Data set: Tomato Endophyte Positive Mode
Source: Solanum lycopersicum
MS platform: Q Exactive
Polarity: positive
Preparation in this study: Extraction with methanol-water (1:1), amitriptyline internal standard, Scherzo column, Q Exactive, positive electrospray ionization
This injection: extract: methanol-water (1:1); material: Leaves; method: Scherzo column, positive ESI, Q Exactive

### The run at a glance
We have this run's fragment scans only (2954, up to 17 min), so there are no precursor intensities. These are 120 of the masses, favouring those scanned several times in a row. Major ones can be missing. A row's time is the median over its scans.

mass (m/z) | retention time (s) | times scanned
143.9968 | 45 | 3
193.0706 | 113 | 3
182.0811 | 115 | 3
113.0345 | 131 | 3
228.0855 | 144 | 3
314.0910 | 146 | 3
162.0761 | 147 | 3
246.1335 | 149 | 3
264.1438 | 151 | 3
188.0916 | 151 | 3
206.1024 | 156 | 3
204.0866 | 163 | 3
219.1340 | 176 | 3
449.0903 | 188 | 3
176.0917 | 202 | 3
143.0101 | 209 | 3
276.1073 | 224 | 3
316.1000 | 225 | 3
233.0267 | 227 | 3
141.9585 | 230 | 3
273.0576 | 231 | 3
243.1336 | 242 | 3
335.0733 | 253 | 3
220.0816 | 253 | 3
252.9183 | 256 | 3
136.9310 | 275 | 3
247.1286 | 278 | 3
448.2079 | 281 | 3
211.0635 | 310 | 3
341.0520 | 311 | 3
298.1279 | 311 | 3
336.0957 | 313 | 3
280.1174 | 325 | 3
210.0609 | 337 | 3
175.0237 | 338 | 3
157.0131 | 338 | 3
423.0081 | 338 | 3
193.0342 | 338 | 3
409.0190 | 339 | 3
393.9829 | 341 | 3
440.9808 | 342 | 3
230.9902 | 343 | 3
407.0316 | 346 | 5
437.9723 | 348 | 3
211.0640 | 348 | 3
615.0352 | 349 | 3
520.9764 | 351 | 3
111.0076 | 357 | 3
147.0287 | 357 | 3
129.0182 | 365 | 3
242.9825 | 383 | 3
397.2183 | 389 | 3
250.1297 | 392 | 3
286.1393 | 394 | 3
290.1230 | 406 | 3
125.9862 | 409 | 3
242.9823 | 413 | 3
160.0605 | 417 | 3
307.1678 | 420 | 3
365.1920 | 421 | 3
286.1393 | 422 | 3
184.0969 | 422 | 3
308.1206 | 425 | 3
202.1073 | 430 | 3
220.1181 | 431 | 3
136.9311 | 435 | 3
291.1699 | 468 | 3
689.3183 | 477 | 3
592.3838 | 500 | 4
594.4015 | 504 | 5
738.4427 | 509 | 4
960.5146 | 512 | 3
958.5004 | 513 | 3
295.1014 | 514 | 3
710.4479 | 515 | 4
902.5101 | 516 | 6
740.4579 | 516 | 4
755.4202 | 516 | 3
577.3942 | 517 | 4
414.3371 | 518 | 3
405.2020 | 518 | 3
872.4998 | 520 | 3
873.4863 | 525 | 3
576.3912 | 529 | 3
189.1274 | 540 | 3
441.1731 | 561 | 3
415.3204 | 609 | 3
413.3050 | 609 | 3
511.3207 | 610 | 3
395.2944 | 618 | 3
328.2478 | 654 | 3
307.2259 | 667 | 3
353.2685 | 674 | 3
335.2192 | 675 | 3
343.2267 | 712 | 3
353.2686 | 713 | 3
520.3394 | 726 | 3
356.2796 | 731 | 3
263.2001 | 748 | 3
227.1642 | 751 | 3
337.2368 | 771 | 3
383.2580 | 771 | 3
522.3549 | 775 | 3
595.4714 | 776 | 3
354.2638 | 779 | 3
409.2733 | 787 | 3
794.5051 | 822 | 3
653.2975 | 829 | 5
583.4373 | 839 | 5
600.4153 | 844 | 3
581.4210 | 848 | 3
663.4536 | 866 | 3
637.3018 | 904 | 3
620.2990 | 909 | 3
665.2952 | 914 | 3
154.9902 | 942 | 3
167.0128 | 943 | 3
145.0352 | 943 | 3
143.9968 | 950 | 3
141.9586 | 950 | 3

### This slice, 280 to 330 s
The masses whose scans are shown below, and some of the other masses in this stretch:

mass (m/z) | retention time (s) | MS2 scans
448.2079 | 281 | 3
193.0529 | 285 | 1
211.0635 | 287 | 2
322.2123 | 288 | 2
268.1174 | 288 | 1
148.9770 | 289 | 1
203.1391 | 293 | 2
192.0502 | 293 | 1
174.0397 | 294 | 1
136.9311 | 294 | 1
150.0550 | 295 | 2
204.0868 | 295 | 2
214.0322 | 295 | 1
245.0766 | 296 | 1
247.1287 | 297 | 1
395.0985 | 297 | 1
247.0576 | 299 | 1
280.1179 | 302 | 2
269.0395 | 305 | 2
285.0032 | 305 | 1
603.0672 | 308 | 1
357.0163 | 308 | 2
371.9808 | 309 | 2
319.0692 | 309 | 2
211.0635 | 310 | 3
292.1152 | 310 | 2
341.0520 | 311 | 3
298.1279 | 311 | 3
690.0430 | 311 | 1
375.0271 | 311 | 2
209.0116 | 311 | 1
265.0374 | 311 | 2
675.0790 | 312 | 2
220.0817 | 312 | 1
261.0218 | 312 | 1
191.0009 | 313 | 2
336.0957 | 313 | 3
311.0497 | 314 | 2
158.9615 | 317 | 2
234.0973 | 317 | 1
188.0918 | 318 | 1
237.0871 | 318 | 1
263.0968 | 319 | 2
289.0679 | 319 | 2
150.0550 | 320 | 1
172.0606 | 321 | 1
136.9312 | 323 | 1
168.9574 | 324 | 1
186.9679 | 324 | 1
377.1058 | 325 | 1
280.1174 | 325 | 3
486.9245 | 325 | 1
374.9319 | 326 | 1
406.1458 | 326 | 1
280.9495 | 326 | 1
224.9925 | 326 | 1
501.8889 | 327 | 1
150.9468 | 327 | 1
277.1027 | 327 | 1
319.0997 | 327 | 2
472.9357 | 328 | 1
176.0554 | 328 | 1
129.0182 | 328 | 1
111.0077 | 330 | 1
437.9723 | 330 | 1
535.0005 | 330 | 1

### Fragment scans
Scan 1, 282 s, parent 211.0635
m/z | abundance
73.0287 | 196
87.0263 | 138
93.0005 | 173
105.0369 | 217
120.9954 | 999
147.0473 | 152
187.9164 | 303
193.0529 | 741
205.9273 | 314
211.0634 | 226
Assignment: C7H15O5S+; most likely C7H14O5S as [M+H]+. No structure assigned.
Peak formulas, by exact mass: 211.0634: C7H15O5S+ precursor; 193.0529: C7H13O4S+ (H2O lost); 147.0473: C6H11O2S+ (CH2O2 + H2O lost); 120.9954: C3H5O3S+ (C4H10O2 lost); 105.0369: C4H9OS+ (C3H6O4 lost); 93.0005: C2H5O2S+ (C5H10O3 lost); 87.0263: C4H7S+ (C3H8O5 lost); 73.0287: C3H5O2+ (C4H10O3S lost)

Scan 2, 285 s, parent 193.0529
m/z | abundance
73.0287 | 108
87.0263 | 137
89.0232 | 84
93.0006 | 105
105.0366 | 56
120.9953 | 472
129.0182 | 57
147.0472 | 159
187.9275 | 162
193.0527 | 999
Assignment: Elutes with scan 1, and together they fit one molecule, C7H14O5S, as [M+H]+ there and [M+H-H2O]+ here. So this ion is probably C7H13O4S+.
Peak formulas, by exact mass: 193.0527: C7H13O4S+ precursor; 147.0472: C6H11O2S+ (CH2O2 lost); 129.0182: C5H5O4+; 120.9953: C3H5O3S+ (C4H8O lost); 105.0366: C4H9OS+ (C3H4O3 lost); 93.0006: C2H5O2S+ (C5H8O2 lost); 89.0232: C3H5O3+ (C4H8OS lost); 87.0263: C4H7S+ (C3H6O4 lost); 73.0287: C3H5O2+ (C4H8O2S lost)

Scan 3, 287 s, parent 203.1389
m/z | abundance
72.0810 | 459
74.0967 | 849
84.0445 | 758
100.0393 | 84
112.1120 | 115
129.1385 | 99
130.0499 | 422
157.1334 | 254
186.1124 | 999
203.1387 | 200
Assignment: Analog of Theanine (CCNC(=O)CCC(N)C(=O)O); mass difference +28.0313, +C2H4. Ion C9H19N2O3+, neutral C9H18N2O3. The scaffold is a hypothesis.
Peak formulas, by exact mass: 203.1387: C9H19N2O3+ precursor; 186.1124: C9H16NO3+ (NH3 lost); 157.1334: C8H17N2O+ (CH2O2 lost); 130.0499: C5H8NO3+ (C4H11N lost); 112.1120: C7H14N+ (C2H5NO3 lost); 84.0445: C4H6NO+ (C5H13NO2 lost); 74.0967: C4H12N+ (C5H7NO3 lost)

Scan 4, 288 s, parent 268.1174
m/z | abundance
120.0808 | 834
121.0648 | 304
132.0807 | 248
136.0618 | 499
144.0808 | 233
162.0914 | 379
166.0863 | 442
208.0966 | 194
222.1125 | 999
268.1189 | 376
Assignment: C13H18NO5+; most likely C13H17NO5 as [M+H]+. No structure assigned.
Peak formulas, by exact mass: 268.1189: C13H18NO5+ precursor; 222.1125: C12H16NO3+ (CH2O2 lost); 208.0966: C11H14NO3+ (C2H4O2 lost); 166.0863: C9H12NO2+ (C4H6O3 lost); 162.0914: C10H12NO+ (C3H6O4 lost); 144.0808: C10H10N+ (C3H8O5 lost); 132.0807: C9H10N+ (C4H8O5 lost); 121.0648: C8H9O+ (C5H9NO4 lost); 120.0808: C8H10N+ (C5H8O5 lost)

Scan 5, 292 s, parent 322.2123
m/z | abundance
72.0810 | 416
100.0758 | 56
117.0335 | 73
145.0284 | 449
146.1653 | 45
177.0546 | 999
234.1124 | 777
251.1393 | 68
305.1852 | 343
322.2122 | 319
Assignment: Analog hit: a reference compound | NCCCCNCCCNC(=O)C=Cc1ccccc1 | [M+H]+ | delta +46.0055 | +CH2O2. So [M+H]+ of C17H27N3O3. The link is tentative.
Peak formulas, by exact mass: 322.2122: C17H28N3O3+ precursor; 305.1852: C17H25N2O3+ (NH3 lost); 251.1393: C13H19N2O3+ (C4H9N lost); 234.1124: C13H16NO3+ (C4H12N2 lost); 177.0546: C10H9O3+ (C7H19N3 lost); 72.0810: C4H10N+

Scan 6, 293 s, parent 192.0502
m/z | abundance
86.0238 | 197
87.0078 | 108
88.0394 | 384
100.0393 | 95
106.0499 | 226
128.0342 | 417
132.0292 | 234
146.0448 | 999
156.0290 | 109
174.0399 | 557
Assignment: C6H10NO6+; most likely C6H9NO6 as [M+H]+. No structure assigned. Likely class: Carboxylic acids and derivatives.
Ranked candidates for C6H9NO6 [M+H]+: 0.23 2-amino-3-(2-carboxyacetyl)oxypropanoic acid, NC(COC(=O)CC(=O)O)C(=O)O; 0.09 O=C(O)CC(=O)NC(CO)C(=O)O (in silico); 0.68 other
Peak formulas, by exact mass: 174.0399: C6H8NO5+ (H2O lost); 156.0290: C6H6NO4+ (2 H2O lost); 146.0448: C5H8NO4+ (CH2O2 lost); 132.0292: C4H6NO4+ (C2H4O2 lost); 128.0342: C5H6NO3+ (CH2O2 + H2O lost); 106.0499: C3H8NO3+ (C3H2O3 lost); 100.0393: C4H6NO2+ (C2H4O4 lost); 88.0394: C3H6NO2+ (C3H4O4 lost); 87.0078: C3H3O3+ (C3H7NO3 lost); 86.0238: C3H4NO2+ (C3H6O4 lost)

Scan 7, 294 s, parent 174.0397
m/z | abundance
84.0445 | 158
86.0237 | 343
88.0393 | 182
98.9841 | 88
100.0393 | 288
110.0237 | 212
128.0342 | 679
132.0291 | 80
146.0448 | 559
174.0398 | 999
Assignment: Elutes with scan 6, and the two masses fit one molecule, C6H9NO6, as [M+H]+ there and [M+H-H2O]+ here. The ion is then C6H8NO5+.
Peak formulas, by exact mass: 174.0398: C6H8NO5+ precursor; 146.0448: C5H8NO4+ (CO lost); 132.0291: C4H6NO4+ (C2H2O lost); 128.0342: C5H6NO3+ (CH2O2 lost); 110.0237: C5H4NO2+ (CH2O2 + H2O lost); 100.0393: C4H6NO2+ (C2H2O3 lost); 88.0393: C3H6NO2+ (C3H2O3 lost); 86.0237: C3H4NO2+ (C3H4O3 lost); 84.0445: C4H6NO+ (C2H2O4 lost)

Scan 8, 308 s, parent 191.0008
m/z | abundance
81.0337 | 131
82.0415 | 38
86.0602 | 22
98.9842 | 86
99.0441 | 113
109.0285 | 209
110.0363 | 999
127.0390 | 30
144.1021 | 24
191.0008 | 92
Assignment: Ion formula C6H7O5S+; adduct and structure open. May be an in-source fragment.
Peak formulas, by exact mass: 191.0008: C6H7O5S+ precursor; 110.0363: C6H6O2+•; 109.0285: C6H5O2+ (H2O3S lost); 99.0441: C5H7O2+ (CO3S lost); 81.0337: C5H5O+ (CH2O4S lost)

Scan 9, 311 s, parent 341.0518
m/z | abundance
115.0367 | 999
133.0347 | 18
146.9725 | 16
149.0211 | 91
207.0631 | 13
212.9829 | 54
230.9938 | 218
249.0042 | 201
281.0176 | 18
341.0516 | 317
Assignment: [M+Na]+ of C9H18O10S; probably O=S(=O)(O)CC1OC(OCC(O)CO)C(O)C(O)C1O or a near isomer. Likely class: Glycerolipids.
Peak formulas, by exact mass: 341.0516: C9H18NaO10S+ precursor; 249.0042: C6H10NaO7S+ (C3H8O3 lost); 115.0367: C3H8NaO3+

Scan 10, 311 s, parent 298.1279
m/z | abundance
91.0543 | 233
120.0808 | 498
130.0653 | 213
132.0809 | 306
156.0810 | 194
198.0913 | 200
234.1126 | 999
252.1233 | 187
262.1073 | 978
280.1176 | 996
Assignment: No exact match. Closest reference: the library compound, O=CC(NC(Cc1ccccc1)C(=O)O)C(O)C(O)C(O)CO ([M+H]+ 328.1391), shifted by -30.0106 (-CH2O). That gives C14H19NO6 ([M+H]+). The link is tentative.
Peak formulas, by exact mass: 280.1176: C14H18NO5+ (H2O lost); 262.1073: C14H16NO4+ (2 H2O lost); 252.1233: C13H18NO4+ (CH2O2 lost); 234.1126: C13H16NO3+ (CH2O2 + H2O lost); 198.0913: C13H12NO+; 156.0810: C11H10N+; 132.0809: C9H10N+ (C5H10O6 lost); 130.0653: C9H8N+ (C5H12O6 lost); 120.0808: C8H10N+ (C6H10O6 lost); 91.0543: C7H7+

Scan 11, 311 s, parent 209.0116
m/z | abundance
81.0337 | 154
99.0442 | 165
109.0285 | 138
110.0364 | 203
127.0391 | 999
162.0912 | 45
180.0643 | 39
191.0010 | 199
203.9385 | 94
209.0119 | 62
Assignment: Best ion formula, uncertain: C6H9O6S+.
Peak formulas, by exact mass: 209.0119: C6H9O6S+ precursor; 191.0010: C6H7O5S+ (H2O lost); 127.0391: C6H7O3+ (H2O3S lost); 110.0364: C6H6O2+•; 109.0285: C6H5O2+; 99.0442: C5H7O2+ (CH2O4S lost); 81.0337: C5H5O+ (CH4O5S lost)

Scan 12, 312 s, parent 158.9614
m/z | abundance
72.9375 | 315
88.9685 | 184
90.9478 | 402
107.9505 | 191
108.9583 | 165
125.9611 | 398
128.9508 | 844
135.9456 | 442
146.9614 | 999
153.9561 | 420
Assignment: Likely salt cluster ion.

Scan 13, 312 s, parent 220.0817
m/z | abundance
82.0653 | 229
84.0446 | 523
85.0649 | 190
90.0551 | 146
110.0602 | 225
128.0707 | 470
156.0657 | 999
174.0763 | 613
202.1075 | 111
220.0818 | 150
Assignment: C8H14NO6+; most likely C8H13NO6 as [M+H]+. No structure assigned.
Ranked candidates for C8H13NO6 [M+H]+: 0.38 2-(1-carboxyethylamino)pentanedioic acid, CC(NC(CCC(=O)O)C(=O)O)C(=O)O; 0.05 2-(1-carboxypropylamino)butanedioic acid, CCC(NC(CC(=O)O)C(=O)O)C(=O)O; 0.57 other
Peak formulas, by exact mass: 220.0818: C8H14NO6+ precursor; 174.0763: C7H12NO4+ (CH2O2 lost); 156.0657: C7H10NO3+ (CH2O2 + H2O lost); 128.0707: C6H10NO2+ (C2H4O4 lost); 110.0602: C6H8NO+ (C2H6O5 lost); 90.0551: C3H8NO2+ (C5H6O4 lost); 85.0649: C5H9O+ (C3H5NO5 lost); 84.0446: C4H6NO+ (C4H8O5 lost); 82.0653: C5H8N+ (C3H6O6 lost)

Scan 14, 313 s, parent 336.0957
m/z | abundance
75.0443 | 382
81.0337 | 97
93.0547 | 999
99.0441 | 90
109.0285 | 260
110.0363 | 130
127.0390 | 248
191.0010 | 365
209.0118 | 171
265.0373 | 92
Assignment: Comes out with scan 9, and the two masses fit one molecule, C9H18O10S, as [M+Na]+ there and [M+NH4]+ here. Tentatively O=S(=O)(O)CC1OC(OCC(O)CO)C(O)C(O)C1O or a related isomer (C9H18O10S, [M+NH4]+). Likely class: Glycerolipids.
Peak formulas, by exact mass: 265.0373: C9H13O7S+; 209.0118: C6H9O6S+; 191.0010: C6H7O5S+; 127.0390: C6H7O3+; 110.0363: C6H6O2+•; 109.0285: C6H5O2+; 99.0441: C5H7O2+; 93.0547: C3H9O3+; 81.0337: C5H5O+; 75.0443: C3H7O2+

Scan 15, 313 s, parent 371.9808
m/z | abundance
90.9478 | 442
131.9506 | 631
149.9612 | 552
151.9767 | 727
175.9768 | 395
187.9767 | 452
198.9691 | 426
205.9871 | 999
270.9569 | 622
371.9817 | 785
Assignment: Likely inorganic or metal-containing ion.

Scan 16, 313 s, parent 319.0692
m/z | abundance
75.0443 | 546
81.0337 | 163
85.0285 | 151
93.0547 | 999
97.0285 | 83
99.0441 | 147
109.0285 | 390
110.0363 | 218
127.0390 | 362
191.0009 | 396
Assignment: Comes out with scan 9, and together they fit one molecule, C9H18O10S, as [M+Na]+ there and [M+H]+ here. Tentatively O=S(=O)(O)CC1OC(OCC(O)CO)C(O)C(O)C1O or a related isomer (C9H18O10S, [M+H]+).
Peak formulas, by exact mass: 191.0009: C6H7O5S+; 127.0390: C6H7O3+; 110.0363: C6H6O2+•; 109.0285: C6H5O2+; 99.0441: C5H7O2+; 97.0285: C5H5O2+; 93.0547: C3H9O3+; 85.0285: C4H5O2+; 81.0337: C5H5O+; 75.0443: C3H7O2+

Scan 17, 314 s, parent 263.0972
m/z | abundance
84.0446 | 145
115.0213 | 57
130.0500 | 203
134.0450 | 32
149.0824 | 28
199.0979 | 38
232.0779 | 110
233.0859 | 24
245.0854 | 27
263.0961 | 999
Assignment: Best ion formula, uncertain: C12H15N4OS+. This scan alone may not settle the call.
Peak formulas, by exact mass: 263.0961: C12H15N4OS+ precursor; 245.0854: C12H13N4S+ (H2O lost); 233.0859: C11H13N4S+ (CH2O lost); 232.0779: C11H12N4S+•; 199.0979: C11H11N4+ (CH4OS lost); 149.0824: C7H9N4+ (C5H6OS lost); 115.0213: C5H7OS+ (C7H8N4 lost); 84.0446: C4H6NO+ (C8H9N3S lost)

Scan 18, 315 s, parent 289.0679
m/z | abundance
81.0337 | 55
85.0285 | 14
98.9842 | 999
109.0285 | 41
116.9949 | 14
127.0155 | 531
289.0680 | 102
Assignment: C8H18O9P+; most likely C8H17O9P as [M+H]+. No structure assigned.
Ranked candidates for C8H17O9P [M+H]+: 0.46 ethyl (2,3,4,5,6-pentahydroxycyclohexyl) hydrogen phosphate, CCOP(=O)(O)OC1C(O)C(O)C(O)C(O)C1O; 0.54 other
Peak formulas, by exact mass: 289.0680: C8H18O9P+ precursor; 127.0155: C2H8O4P+ (C6H10O5 lost); 109.0285: C6H5O2+; 98.9842: H4O4P+ (C8H14O5 lost); 81.0337: C5H5O+

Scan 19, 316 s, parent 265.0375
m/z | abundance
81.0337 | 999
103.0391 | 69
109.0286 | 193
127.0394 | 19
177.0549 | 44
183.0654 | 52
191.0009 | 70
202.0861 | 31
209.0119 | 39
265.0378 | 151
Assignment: Best ion formula, uncertain: C9H13O7S+.
Peak formulas, by exact mass: 265.0378: C9H13O7S+ precursor; 191.0009: C6H7O5S+ (C3H6O2 lost); 183.0654: C9H11O4+ (H2O3S lost); 109.0286: C6H5O2+ (C3H8O5S lost); 103.0391: C4H7O3+ (C5H6O4S lost); 81.0337: C5H5O+ (C4H8O6S lost)

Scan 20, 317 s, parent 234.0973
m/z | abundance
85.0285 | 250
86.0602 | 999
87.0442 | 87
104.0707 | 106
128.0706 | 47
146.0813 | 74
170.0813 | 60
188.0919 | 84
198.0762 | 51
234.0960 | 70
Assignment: C9H16NO6+; most likely C9H15NO6 as [M+H]+. No structure assigned.
Ranked candidates for C9H15NO6 [M+H]+: 0.14 O=C(O)CCCNC(=O)CCC(O)C(=O)O (in silico); 0.03 O=C(O)CCCNC(=O)C(O)CCC(=O)O (in silico); 0.83 other
Peak formulas, by exact mass: 234.0960: C9H16NO6+ precursor; 198.0762: C9H12NO4+ (2 H2O lost); 188.0919: C8H14NO4+ (CH2O2 lost); 170.0813: C8H12NO3+ (CH2O2 + H2O lost); 146.0813: C6H12NO3+ (C3H4O3 lost); 128.0706: C6H10NO2+ (C3H6O4 lost); 104.0707: C4H10NO2+ (C5H6O4 lost); 87.0442: C4H7O2+ (C5H9NO4 lost); 86.0602: C4H8NO+ (C5H8O5 lost); 85.0285: C4H5O2+ (C5H11NO4 lost)

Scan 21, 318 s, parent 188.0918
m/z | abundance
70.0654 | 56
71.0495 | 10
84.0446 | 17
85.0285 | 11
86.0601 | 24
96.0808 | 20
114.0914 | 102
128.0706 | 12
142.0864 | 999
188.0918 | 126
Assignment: C8H14NO4+; most likely C8H13NO4 as [M+H]+. No structure assigned. Likely class: Carboxylic acids and derivatives.
Peak formulas, by exact mass: 188.0918: C8H14NO4+ precursor; 142.0864: C7H12NO2+ (CH2O2 lost); 114.0914: C6H12NO+ (C2H2O3 lost); 70.0654: C4H8N+ (C4H6O4 lost)

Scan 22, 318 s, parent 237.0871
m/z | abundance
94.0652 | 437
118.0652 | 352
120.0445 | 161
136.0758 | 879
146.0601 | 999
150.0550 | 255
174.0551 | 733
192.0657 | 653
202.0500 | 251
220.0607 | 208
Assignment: [M+H]+ of Formylkynurenine (C11H12N2O4); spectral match. NC(CC(=O)c1ccccc1NC=O)C(=O)O No standard was run, so an isomer is possible.
Peak formulas, by exact mass: 220.0607: C11H10NO4+ (NH3 lost); 202.0500: C11H8NO3+ (H2O + NH3 lost); 192.0657: C10H10NO3+ (CH3NO lost); 174.0551: C10H8NO2+ (CH5NO2 lost); 150.0550: C8H8NO2+ (C3H5NO2 lost); 146.0601: C9H8NO+ (C2H5NO3 lost); 136.0758: C8H10NO+ (C3H3NO3 lost); 120.0445: C7H6NO+ (C4H7NO3 lost); 118.0652: C8H8N+ (C3H5NO4 lost); 94.0652: C6H8N+ (C5H5NO4 lost)

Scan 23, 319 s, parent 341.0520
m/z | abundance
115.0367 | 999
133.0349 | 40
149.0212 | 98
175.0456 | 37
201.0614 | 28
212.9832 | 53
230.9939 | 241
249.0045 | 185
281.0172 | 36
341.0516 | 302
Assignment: [M+Na]+ of C9H18O10S; probably O=S(=O)(O)CC1OC(OCC(O)CO)C(O)C(O)C1O or a near isomer. Likely class: Glycerolipids.
Peak formulas, by exact mass: 341.0516: C9H18NaO10S+ precursor; 249.0045: C6H10NaO7S+ (C3H8O3 lost); 115.0367: C3H8NaO3+

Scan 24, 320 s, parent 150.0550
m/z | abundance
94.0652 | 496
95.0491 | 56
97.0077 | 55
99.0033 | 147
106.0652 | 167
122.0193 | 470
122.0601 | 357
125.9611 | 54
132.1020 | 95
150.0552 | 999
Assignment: Best ion formula, uncertain: C8H8NO2+. May be an in-source fragment.
Peak formulas, by exact mass: 150.0552: C8H8NO2+ precursor; 122.0601: C7H8NO+ (CO lost); 106.0652: C7H8N+ (CO2 lost); 95.0491: C6H7O+ (C2HNO lost); 94.0652: C6H8N+ (C2O2 lost)

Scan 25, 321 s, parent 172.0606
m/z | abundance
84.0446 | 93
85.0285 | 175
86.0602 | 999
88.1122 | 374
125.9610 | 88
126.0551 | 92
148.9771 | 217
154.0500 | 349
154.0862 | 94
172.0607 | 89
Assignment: C7H10NO4+; most likely C7H9NO4 as [M+H]+. No structure assigned.
Peak formulas, by exact mass: 172.0607: C7H10NO4+ precursor; 154.0500: C7H8NO3+ (H2O lost); 126.0551: C6H8NO2+ (CH2O2 lost); 86.0602: C4H8NO+ (C3H2O3 lost); 85.0285: C4H5O2+ (C3H5NO2 lost); 84.0446: C4H6NO+ (C3H4O3 lost)

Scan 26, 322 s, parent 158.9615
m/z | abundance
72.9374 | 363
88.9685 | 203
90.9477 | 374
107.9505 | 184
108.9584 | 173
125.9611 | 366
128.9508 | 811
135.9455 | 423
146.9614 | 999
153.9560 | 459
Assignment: Likely salt cluster ion.

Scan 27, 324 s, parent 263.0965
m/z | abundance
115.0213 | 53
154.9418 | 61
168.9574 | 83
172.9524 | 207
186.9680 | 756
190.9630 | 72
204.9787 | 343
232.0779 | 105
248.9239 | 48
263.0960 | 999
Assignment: Best ion formula, uncertain: C12H15N4OS+. Much of the strong signal is not assigned to this ion.

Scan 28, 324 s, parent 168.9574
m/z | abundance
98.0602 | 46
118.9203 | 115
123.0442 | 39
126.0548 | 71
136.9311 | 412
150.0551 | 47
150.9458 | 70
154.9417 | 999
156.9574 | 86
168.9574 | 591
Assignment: Likely metal adduct ion.

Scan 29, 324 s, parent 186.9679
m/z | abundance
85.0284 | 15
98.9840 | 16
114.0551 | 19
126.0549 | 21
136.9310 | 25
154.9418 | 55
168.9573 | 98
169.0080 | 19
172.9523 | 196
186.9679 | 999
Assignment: Reads as iron adduct ion (FeC3H5N3O3+).

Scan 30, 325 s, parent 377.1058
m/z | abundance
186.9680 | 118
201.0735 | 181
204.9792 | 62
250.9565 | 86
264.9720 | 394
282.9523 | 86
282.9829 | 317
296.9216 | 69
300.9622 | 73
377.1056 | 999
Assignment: Best ion formula, uncertain: C13H22NaO11+. This scan alone may not settle the call.

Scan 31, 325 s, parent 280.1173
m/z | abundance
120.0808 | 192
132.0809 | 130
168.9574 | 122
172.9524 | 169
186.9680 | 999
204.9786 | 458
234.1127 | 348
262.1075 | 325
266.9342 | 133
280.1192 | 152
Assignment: Best ion formula, uncertain: C14H18NO5+. Much of the strong signal is not assigned to this ion.

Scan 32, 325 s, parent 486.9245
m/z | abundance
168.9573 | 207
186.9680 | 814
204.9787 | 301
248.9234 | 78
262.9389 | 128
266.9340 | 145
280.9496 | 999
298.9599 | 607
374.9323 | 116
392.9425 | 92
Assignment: Likely inorganic or metal-containing ion.

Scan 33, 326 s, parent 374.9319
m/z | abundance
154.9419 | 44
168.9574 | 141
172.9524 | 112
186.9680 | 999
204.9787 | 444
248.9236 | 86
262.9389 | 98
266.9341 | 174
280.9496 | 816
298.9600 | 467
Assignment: Likely inorganic or metal-containing ion.

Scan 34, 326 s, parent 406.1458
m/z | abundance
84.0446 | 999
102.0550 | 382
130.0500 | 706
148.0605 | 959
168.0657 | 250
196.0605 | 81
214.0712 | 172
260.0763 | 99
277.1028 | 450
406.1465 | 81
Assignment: Tentatively H-gamma-Glu-gamma-Glu-Glu-OH, NC(CCC(=O)NC(CCC(=O)NC(CCC(=O)O)C(=O)O)C(=O)O)C(=O)O (C15H23N3O10, [M+H]+).
Ranked candidates for C15H23N3O10 [M+H]+: 0.55 H-gamma-Glu-gamma-Glu-Glu-OH, NC(CCC(=O)NC(CCC(=O)NC(CCC(=O)O)C(=O)O)C(=O)O)C(=O)O; 0.06 H-Glu-Glu-Glu-OH, NC(CCC(=O)O)C(=O)NC(CCC(=O)O)C(=O)NC(CCC(=O)O)C(=O)O; 0.05 NC(CCC(=O)NC(CCC(=O)O)C(=O)NC(CCC(=O)O)C(=O)O)C(=O)O; 0.03 NC(CCC(=O)O)C(=O)NC(CCC(=O)NC(CCC(=O)O)C(=O)O)C(=O)O; 0.31 other
Peak formulas, by exact mass: 406.1465: C15H24N3O10+ precursor; 277.1028: C10H17N2O7+ (C5H7NO3 lost); 260.0763: C10H14NO7+ (C5H10N2O3 lost); 214.0712: C9H12NO5+ (C6H12N2O5 lost); 196.0605: C9H10NO4+; 168.0657: C8H10NO3+; 148.0605: C5H10NO4+; 130.0500: C5H8NO3+; 102.0550: C4H8NO2+; 84.0446: C4H6NO+

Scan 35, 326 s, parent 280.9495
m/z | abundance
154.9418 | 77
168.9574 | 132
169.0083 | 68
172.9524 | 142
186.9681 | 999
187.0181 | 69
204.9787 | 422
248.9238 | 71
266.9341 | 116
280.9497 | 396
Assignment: Likely inorganic or metal-containing ion.

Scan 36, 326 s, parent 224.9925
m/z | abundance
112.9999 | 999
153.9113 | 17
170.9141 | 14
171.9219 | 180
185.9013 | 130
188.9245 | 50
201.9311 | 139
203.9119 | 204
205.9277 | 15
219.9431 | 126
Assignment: Likely inorganic or metal-containing ion.

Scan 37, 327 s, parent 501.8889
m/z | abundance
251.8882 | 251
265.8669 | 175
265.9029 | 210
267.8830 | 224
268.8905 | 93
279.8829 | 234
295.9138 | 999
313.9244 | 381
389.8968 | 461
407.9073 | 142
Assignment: Likely inorganic or metal-containing ion.

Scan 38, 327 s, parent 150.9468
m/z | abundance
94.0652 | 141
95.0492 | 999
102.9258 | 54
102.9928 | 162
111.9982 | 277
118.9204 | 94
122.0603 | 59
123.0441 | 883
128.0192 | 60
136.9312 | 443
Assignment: Unknown.

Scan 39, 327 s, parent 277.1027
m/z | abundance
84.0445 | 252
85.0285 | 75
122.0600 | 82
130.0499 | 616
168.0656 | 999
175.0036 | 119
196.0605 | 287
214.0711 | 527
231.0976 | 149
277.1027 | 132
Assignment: Ion formula C10H17N2O7+; adduct and structure open.
Peak formulas, by exact mass: 277.1027: C10H17N2O7+ precursor; 231.0976: C9H15N2O5+ (CH2O2 lost); 214.0711: C9H12NO5+ (CH5NO2 lost); 196.0605: C9H10NO4+; 168.0656: C8H10NO3+ (C2H7NO4 lost); 130.0499: C5H8NO3+ (C5H9NO4 lost); 122.0600: C7H8NO+ (C3H9NO6 lost); 85.0285: C4H5O2+ (C6H12N2O5 lost); 84.0445: C4H6NO+ (C6H11NO6 lost)

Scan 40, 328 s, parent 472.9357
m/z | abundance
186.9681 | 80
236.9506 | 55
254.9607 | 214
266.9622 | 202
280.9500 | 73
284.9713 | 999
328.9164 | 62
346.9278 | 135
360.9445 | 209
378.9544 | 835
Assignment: Likely inorganic or metal-containing ion.

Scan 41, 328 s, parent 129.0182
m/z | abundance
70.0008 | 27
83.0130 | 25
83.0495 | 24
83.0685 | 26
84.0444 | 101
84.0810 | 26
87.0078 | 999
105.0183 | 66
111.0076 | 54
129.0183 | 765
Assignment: Best ion formula, uncertain: C5H5O4+.
Ranked candidates: 0.04 2-methylidene-1,3-dioxane-4,6-dione, C=C1OC(=O)CC(=O)O1 as [M+H]+; 0.04 Acetonedicarboxylic acid, O=C(O)CC(=O)CC(=O)O as [M+H-H2O]+; 0.04 3-acetyloxy-3-oxopropanoic acid, CC(=O)OC(=O)CC(=O)O as [M+H-H2O]+; 0.03 1,4-dioxepine-5,7-dione, O=C1CC(=O)OC=CO1 as [M+H]+; 0.85 other
Peak formulas, by exact mass: 129.0183: C5H5O4+ precursor; 111.0076: C5H3O3+ (H2O lost); 87.0078: C3H3O3+ (C2H2O lost)

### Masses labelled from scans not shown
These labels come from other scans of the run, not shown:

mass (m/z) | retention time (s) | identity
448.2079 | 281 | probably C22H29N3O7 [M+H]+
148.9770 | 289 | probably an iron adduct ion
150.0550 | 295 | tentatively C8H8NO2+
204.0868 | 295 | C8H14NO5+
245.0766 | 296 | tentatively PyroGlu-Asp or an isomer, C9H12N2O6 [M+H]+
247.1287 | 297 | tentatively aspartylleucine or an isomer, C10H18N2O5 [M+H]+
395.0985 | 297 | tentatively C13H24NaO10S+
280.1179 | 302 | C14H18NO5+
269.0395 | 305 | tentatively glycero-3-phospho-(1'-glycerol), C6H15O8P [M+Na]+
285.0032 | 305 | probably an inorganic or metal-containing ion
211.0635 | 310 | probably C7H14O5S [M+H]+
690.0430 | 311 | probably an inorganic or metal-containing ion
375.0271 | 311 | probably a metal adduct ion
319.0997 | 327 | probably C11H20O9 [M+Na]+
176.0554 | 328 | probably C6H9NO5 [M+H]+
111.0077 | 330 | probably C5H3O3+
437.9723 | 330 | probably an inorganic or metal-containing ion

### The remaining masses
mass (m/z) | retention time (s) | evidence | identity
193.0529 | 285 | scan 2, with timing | probably [M+H-H2O]+ of the molecule that gives 211.0635 (C7H14O5S)
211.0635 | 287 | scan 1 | probably C7H14O5S [M+H]+
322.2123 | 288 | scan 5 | probably C17H27N3O3 [M+H]+
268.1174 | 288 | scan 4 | probably C13H17NO5 [M+H]+
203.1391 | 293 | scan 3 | C9H19N2O3+
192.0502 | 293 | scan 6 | probably C6H9NO6 [M+H]+
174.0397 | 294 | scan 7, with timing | probably [M+H-H2O]+ of the molecule that gives 192.0502 (C6H9NO6)
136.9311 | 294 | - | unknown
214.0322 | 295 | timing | probably [M+Na]+ of the molecule that gives 192.0502 (C6H9NO6)
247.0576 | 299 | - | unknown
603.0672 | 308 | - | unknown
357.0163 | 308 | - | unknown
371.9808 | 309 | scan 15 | probably an inorganic or metal-containing ion
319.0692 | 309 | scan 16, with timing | probably [M+H]+ of the molecule that gives 341.0520 (likely O=S(=O)(O)CC1OC(OCC(O)CO)C(O)C(O)C1O or an isomer)
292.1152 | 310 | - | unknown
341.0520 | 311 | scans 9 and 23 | likely O=S(=O)(O)CC1OC(OCC(O)CO)C(O)C(O)C1O or an isomer, C9H18O10S [M+Na]+
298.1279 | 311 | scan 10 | probably C14H19NO6 [M+H]+
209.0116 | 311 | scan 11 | tentatively C6H9O6S+
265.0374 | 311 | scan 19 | tentatively C9H13O7S+
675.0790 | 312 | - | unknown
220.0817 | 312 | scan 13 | probably C8H13NO6 [M+H]+
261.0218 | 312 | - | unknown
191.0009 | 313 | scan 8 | C6H7O5S+
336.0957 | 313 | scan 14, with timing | probably [M+NH4]+ of the molecule that gives 341.0520 (likely O=S(=O)(O)CC1OC(OCC(O)CO)C(O)C(O)C1O or an isomer)
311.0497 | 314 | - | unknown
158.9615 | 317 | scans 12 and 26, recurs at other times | probably a salt cluster ion (perhaps background, or a peak's tail)
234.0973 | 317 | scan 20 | probably C9H15NO6 [M+H]+
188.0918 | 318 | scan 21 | probably C8H13NO4 [M+H]+
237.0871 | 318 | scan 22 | putatively Formylkynurenine, C11H12N2O4 [M+H]+
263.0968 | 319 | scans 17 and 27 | tentatively C12H15N4OS+
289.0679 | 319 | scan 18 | probably C8H17O9P [M+H]+
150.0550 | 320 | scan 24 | tentatively C8H8NO2+
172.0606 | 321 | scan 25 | probably C7H9NO4 [M+H]+
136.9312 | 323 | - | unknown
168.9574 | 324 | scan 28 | probably a metal adduct ion
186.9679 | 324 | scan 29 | probably an iron adduct ion
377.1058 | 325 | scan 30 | tentatively C13H22NaO11+
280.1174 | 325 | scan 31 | tentatively C14H18NO5+ (the spectrum may be mixed)
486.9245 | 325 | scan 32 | probably an inorganic or metal-containing ion
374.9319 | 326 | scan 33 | probably an inorganic or metal-containing ion
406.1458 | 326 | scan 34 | tentatively H-gamma-Glu-gamma-Glu-Glu-OH, C15H23N3O10 [M+H]+
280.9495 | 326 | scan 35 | probably an inorganic or metal-containing ion
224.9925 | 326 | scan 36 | probably an inorganic or metal-containing ion
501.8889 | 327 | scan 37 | probably an inorganic or metal-containing ion
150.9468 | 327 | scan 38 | unknown
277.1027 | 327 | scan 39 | C10H17N2O7+
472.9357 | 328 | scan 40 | probably an inorganic or metal-containing ion
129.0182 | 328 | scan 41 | tentatively C5H5O4+
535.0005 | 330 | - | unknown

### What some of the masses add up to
- At 287 s, 2 masses probably come from one molecule, C7H14O5S: 211.0635 [M+H]+ and 193.0529 [M+H-H2O]+.
- At 293 s, 3 masses probably come from one molecule, C6H9NO6: 192.0502 [M+H]+, 214.0322 [M+Na]+ and 174.0397 [M+H-H2O]+.
- At 311 s, 3 masses probably come from one molecule, likely O=S(=O)(O)CC1OC(OCC(O)CO)C(O)C(O)C1O or an isomer (C9H18O10S): 341.0520 [M+Na]+, 319.0692 [M+H]+ and 336.0957 [M+NH4]+.